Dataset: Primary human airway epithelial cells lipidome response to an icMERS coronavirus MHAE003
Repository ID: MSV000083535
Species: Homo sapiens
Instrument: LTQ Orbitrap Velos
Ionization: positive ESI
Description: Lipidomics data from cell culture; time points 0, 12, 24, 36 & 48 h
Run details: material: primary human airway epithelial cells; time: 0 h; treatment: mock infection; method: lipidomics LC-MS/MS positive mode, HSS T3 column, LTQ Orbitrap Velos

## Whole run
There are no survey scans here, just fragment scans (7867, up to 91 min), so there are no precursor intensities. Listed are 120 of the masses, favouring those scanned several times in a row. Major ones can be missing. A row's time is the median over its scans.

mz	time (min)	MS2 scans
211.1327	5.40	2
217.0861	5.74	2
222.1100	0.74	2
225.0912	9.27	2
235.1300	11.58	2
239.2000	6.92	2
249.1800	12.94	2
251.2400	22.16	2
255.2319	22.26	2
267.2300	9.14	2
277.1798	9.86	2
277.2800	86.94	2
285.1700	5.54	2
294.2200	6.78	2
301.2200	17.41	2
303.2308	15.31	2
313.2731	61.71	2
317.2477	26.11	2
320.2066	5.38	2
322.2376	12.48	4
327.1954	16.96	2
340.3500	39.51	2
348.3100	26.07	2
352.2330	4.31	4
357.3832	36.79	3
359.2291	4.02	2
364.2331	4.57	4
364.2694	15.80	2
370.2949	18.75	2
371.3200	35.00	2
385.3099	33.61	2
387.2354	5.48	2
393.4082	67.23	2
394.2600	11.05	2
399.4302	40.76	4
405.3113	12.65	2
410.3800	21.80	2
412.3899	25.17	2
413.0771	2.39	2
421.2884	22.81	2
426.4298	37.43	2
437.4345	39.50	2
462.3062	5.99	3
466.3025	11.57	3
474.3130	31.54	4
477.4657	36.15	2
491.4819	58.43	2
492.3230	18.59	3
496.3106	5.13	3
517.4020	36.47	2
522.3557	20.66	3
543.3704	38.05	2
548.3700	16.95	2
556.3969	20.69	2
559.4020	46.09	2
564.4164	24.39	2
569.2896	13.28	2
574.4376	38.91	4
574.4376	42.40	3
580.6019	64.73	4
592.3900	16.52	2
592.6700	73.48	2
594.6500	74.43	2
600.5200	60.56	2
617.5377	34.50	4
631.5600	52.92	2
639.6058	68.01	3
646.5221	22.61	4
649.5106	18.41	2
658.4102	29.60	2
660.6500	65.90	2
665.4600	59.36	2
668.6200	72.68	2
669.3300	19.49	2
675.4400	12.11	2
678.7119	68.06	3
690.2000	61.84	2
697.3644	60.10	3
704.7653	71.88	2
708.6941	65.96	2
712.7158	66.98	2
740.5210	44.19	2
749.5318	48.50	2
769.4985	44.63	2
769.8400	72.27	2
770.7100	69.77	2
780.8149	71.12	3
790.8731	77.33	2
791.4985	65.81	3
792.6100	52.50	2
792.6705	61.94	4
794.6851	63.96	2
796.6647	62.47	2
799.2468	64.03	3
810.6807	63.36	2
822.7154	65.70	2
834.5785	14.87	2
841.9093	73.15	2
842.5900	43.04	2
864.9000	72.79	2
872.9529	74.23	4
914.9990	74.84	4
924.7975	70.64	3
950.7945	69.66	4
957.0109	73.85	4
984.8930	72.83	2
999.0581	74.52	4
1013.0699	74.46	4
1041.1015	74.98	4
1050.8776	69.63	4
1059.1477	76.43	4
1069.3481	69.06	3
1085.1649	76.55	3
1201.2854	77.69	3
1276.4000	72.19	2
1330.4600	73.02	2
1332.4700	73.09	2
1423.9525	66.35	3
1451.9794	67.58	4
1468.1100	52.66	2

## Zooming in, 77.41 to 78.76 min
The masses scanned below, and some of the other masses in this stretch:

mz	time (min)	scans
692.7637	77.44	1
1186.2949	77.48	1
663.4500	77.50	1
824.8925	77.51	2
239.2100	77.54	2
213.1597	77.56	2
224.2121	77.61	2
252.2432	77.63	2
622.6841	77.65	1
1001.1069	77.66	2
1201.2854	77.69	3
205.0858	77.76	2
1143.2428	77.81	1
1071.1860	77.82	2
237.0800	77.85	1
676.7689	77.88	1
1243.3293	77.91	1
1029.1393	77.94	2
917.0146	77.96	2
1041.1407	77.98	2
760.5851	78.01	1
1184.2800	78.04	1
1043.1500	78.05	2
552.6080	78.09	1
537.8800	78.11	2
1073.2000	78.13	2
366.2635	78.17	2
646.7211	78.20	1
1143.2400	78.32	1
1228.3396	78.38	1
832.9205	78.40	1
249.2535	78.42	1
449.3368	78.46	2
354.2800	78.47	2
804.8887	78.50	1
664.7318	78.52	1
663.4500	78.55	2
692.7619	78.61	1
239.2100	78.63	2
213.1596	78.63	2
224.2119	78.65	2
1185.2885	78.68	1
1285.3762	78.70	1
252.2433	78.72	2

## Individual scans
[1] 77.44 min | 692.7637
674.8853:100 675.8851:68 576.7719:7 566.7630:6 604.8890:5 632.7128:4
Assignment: Reads as inorganic or metal-containing ion. A better scan would help confirm this. Confidence 0.78.

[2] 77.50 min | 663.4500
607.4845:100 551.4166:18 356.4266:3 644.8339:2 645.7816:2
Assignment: The ion is C42H64O4P+. A better scan would help confirm this. Much of the strong signal is not assigned to this ion.

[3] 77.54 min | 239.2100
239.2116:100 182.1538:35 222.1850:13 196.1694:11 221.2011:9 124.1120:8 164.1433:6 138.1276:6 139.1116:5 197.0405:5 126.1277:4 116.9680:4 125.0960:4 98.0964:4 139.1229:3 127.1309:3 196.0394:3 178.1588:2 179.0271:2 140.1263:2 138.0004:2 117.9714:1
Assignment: Ion C14H27N2O+, likely [M+H]+ of C14H26N2O; structure open. Confidence 0.71.
Fragment ions: 239.2116 C14H27N2O+ (precursor) | 222.1850 C14H24NO+ loss of NH3 | 221.2011 C14H25N2+ loss of H2O | 196.1694 C12H22NO+ loss of C2H5N | 182.1538 C11H20NO+ loss of C3H7N | 178.1588 C12H20N+ loss of C2H7NO | 164.1433 C11H18N+ loss of C3H9NO | 139.1229 C8H15N2+ | 139.1116 C9H15O+ | 138.1276 C9H16N+ | 126.1277 C8H16N+ | 125.0960 C8H13O+ | 124.1120 C8H14N+ | 98.0964 C6H12N+

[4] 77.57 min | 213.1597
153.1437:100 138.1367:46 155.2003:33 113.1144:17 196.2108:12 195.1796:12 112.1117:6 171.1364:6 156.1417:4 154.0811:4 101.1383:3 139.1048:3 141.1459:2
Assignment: Ion formula probably C11H21N2O2+. Much of the strong signal is not assigned to this ion.

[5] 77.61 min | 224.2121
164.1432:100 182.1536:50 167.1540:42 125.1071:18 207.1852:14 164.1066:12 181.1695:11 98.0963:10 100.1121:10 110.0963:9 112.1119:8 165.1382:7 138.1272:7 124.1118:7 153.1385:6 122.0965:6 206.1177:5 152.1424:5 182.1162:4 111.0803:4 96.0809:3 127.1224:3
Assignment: Ion C13H26N3+, likely [M+H]+ of C13H25N3; structure open. Confidence 0.87.
Candidates for C13H25N3 [M+H]+, with the chance of each: CC(C)C1N2CC3(C)CN1CC(C)(C2)C3N 0.11 | something else 0.89
Fragment ions: 207.1852 C13H23N2+ loss of NH3 | 181.1695 C11H21N2+ loss of C2H5N | 167.1540 C10H19N2+ loss of C3H7N | 165.1382 C10H17N2+ loss of C3H9N | 164.1432 C11H18N+ loss of C2H8N2 | 153.1385 C9H17N2+ loss of C4H9N | 152.1424 C10H18N+ loss of C3H8N2 | 138.1272 C9H16N+ loss of C4H10N2 | 125.1071 C7H13N2+ loss of C6H13N | 124.1118 C8H14N+ | 122.0965 C8H12N+ | 112.1119 C7H14N+ | 110.0963 C7H12N+ | 100.1121 C6H14N+ | 98.0963 C6H12N+

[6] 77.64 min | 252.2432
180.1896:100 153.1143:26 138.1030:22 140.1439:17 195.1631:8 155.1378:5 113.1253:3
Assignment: The ion is C15H30N3+. A better scan would help confirm this. Much of the strong signal is not assigned to this ion.

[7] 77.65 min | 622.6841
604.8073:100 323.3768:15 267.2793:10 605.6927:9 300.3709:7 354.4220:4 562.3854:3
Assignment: Ion formula probably C42H88NO+. A better scan would help confirm this.

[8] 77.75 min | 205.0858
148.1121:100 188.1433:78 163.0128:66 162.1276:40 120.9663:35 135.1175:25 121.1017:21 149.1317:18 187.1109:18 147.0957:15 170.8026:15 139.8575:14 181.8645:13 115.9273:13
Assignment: Ion formula probably C12H13O3+. A better scan would help confirm this.

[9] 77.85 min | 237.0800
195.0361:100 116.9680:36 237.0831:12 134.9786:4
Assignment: Reads as inorganic or metal-containing ion. Confidence 0.93.

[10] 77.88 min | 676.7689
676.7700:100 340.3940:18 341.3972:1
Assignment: Ion formula probably C47H98N+. Confidence 0.81.
Fragment ions: 676.7700 C47H98N+ (precursor) | 340.3940 C23H50N+

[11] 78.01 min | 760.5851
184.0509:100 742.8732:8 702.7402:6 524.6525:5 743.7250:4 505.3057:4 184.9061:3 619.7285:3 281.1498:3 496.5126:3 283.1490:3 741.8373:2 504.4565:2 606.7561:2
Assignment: Ion formula probably C42H83NO8P+. Confidence 0.73. Class: Glycerophospholipids.

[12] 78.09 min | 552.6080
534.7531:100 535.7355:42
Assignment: Ion formula probably C37H78NO+. A better scan would help confirm this.

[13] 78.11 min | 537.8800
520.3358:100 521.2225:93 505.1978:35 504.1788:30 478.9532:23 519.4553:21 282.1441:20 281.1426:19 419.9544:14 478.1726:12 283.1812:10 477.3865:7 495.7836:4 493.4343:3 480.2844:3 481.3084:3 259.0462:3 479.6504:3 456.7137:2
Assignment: Reads as inorganic or metal-containing ion. A better scan would help confirm this. Confidence 0.78.

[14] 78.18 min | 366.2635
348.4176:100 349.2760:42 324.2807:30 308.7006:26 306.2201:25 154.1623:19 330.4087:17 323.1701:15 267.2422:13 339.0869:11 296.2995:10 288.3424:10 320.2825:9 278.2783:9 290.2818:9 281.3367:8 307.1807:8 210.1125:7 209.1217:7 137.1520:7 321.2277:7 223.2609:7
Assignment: Ion formula probably C21H36NO4+. Much of the strong signal is not assigned to this ion.

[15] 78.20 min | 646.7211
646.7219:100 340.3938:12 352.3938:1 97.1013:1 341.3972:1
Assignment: Ion formula probably C45H92N+. Confidence 0.58.
Candidates for C45H91N [M+H]+, with the chance of each: CCCCCCCCC=CCCCCCCCCCCCCN(C)CCCCCCCCCCCCCCCCCCCCCC (in silico) 0.11 | something else 0.89
Fragment ions: 646.7219 C45H92N+ (precursor) | 352.3938 C24H50N+ | 340.3938 C23H50N+ | 97.1013 C7H13+

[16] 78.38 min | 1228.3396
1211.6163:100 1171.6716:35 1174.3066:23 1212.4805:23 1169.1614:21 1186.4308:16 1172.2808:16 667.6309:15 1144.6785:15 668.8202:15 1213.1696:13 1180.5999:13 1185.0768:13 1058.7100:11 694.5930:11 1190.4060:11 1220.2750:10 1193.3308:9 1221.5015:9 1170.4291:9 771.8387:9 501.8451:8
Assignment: Mass differences fit 3 H2O to 1174.3066, C4H8 to 1172.2808. No formula scored well. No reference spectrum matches.

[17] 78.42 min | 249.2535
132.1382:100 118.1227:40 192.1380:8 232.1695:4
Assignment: Fragments with one fitting formula: 132.1382 C7H18NO+, 118.1227 C6H16NO+. No formula scored well. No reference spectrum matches.

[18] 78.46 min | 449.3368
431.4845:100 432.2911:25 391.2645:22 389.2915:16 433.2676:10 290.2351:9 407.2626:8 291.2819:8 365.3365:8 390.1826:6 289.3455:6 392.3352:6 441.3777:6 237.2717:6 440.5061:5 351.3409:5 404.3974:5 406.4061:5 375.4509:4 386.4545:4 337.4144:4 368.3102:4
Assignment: Ion formula probably C26H45N2O4+. A better scan would help confirm this. Much of the strong signal is not assigned to this ion.

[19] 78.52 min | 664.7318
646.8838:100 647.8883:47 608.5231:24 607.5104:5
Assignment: Reads as inorganic or metal-containing ion. Confidence 0.80.

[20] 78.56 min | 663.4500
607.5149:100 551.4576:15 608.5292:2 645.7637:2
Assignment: The ion is C42H64O4P+. A better scan would help confirm this. Much of the strong signal is not assigned to this ion.

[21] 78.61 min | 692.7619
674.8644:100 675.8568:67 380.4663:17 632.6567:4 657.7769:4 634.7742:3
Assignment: Reads as inorganic or metal-containing ion. Confidence 0.80.

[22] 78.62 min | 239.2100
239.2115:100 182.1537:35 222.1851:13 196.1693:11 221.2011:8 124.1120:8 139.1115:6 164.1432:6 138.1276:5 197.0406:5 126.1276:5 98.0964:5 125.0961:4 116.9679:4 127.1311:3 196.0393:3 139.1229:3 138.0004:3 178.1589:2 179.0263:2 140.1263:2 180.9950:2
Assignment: Ion C14H27N2O+, likely [M+H]+ of C14H26N2O; structure open. Confidence 0.71.
Fragment ions: 239.2115 C14H27N2O+ (precursor) | 222.1851 C14H24NO+ loss of NH3 | 221.2011 C14H25N2+ loss of H2O | 196.1693 C12H22NO+ loss of C2H5N | 182.1537 C11H20NO+ loss of C3H7N | 178.1589 C12H20N+ loss of C2H7NO | 164.1432 C11H18N+ loss of C3H9NO | 139.1229 C8H15N2+ | 139.1115 C9H15O+ | 138.1276 C9H16N+ | 126.1276 C8H16N+ | 125.0961 C8H13O+ | 124.1120 C8H14N+ | 98.0964 C6H12N+

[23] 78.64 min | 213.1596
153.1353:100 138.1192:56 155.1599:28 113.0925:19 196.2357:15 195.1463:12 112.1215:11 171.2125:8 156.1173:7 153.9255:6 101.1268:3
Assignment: Ion C11H21N2O2+, likely [M+H]+ of C11H20N2O2; structure open. Much of the strong signal is not assigned to this ion.

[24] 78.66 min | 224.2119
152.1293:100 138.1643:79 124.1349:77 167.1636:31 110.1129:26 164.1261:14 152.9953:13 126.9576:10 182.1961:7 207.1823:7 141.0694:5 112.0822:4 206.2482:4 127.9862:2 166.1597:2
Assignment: The ion is C13H26N3+. A better scan would help confirm this. Much of the strong signal is not assigned to this ion.

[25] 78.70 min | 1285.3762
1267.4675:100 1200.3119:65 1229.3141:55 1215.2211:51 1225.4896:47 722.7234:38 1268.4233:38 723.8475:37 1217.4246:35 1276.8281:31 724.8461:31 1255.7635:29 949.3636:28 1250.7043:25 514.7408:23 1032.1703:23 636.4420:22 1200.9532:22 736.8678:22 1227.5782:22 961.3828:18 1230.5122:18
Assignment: Mass differences fit C4H8 to 1229.3141. No formula scored well. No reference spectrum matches.

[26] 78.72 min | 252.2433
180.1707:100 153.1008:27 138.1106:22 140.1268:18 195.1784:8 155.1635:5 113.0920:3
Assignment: The ion is C15H30N3+. A better scan would help confirm this. Much of the strong signal is not assigned to this ion.

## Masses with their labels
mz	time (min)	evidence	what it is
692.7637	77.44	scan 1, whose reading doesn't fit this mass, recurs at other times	not assigned (perhaps background, or a peak's tail)
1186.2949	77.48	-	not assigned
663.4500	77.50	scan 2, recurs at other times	probably C42H64O4P+ (the spectrum may be mixed) (perhaps background, or a peak's tail)
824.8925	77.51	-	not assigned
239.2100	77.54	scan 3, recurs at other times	probably C14H26N2O [M+H]+ (perhaps background, or a peak's tail)
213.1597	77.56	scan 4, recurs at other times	tentatively C11H21N2O2+ (the spectrum may be mixed) (perhaps background, or a peak's tail)
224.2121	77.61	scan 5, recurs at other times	probably C13H25N3 [M+H]+ (perhaps background, or a peak's tail)
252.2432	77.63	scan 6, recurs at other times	probably C15H30N3+ (the spectrum may be mixed) (perhaps background, or a peak's tail)
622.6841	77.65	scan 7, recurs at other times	tentatively C42H88NO+ (perhaps background, or a peak's tail)
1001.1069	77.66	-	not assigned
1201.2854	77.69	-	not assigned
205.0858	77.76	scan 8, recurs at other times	tentatively C12H13O3+ (perhaps background, or a peak's tail)
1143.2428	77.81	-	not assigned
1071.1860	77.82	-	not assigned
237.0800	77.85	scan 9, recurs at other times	probably an inorganic or metal-containing ion (perhaps background, or a peak's tail)
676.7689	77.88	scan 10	tentatively C47H98N+
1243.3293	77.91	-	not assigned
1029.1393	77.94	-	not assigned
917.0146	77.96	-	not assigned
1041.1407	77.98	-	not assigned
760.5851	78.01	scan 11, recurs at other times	tentatively C42H83NO8P+ (perhaps background, or a peak's tail)
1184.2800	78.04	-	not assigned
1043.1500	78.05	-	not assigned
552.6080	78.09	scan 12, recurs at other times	tentatively C37H78NO+ (perhaps background, or a peak's tail)
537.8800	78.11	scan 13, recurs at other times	probably an inorganic or metal-containing ion (perhaps background, or a peak's tail)
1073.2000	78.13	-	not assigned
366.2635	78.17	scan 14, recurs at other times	tentatively C21H36NO4+ (the spectrum may be mixed) (perhaps background, or a peak's tail)
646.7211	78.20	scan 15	tentatively C45H92N+
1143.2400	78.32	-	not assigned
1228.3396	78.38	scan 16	not assigned
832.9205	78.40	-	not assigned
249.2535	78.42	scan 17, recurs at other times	not assigned (perhaps background, or a peak's tail)
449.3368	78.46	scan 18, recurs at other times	tentatively C26H45N2O4+ (the spectrum may be mixed) (perhaps background, or a peak's tail)
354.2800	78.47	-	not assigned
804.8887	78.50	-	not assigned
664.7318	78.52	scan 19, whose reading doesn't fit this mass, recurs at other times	not assigned (perhaps background, or a peak's tail)
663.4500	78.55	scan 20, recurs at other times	probably C42H64O4P+ (the spectrum may be mixed) (perhaps background, or a peak's tail)
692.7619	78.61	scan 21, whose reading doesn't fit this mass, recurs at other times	not assigned (perhaps background, or a peak's tail)
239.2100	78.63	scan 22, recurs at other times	probably C14H26N2O [M+H]+ (perhaps background, or a peak's tail)
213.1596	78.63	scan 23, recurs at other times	probably C11H20N2O2 [M+H]+ (the spectrum may be mixed) (perhaps background, or a peak's tail)
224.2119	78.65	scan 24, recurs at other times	probably C13H26N3+ (the spectrum may be mixed) (perhaps background, or a peak's tail)
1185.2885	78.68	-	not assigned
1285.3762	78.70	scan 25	not assigned
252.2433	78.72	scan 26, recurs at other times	probably C15H30N3+ (the spectrum may be mixed) (perhaps background, or a peak's tail)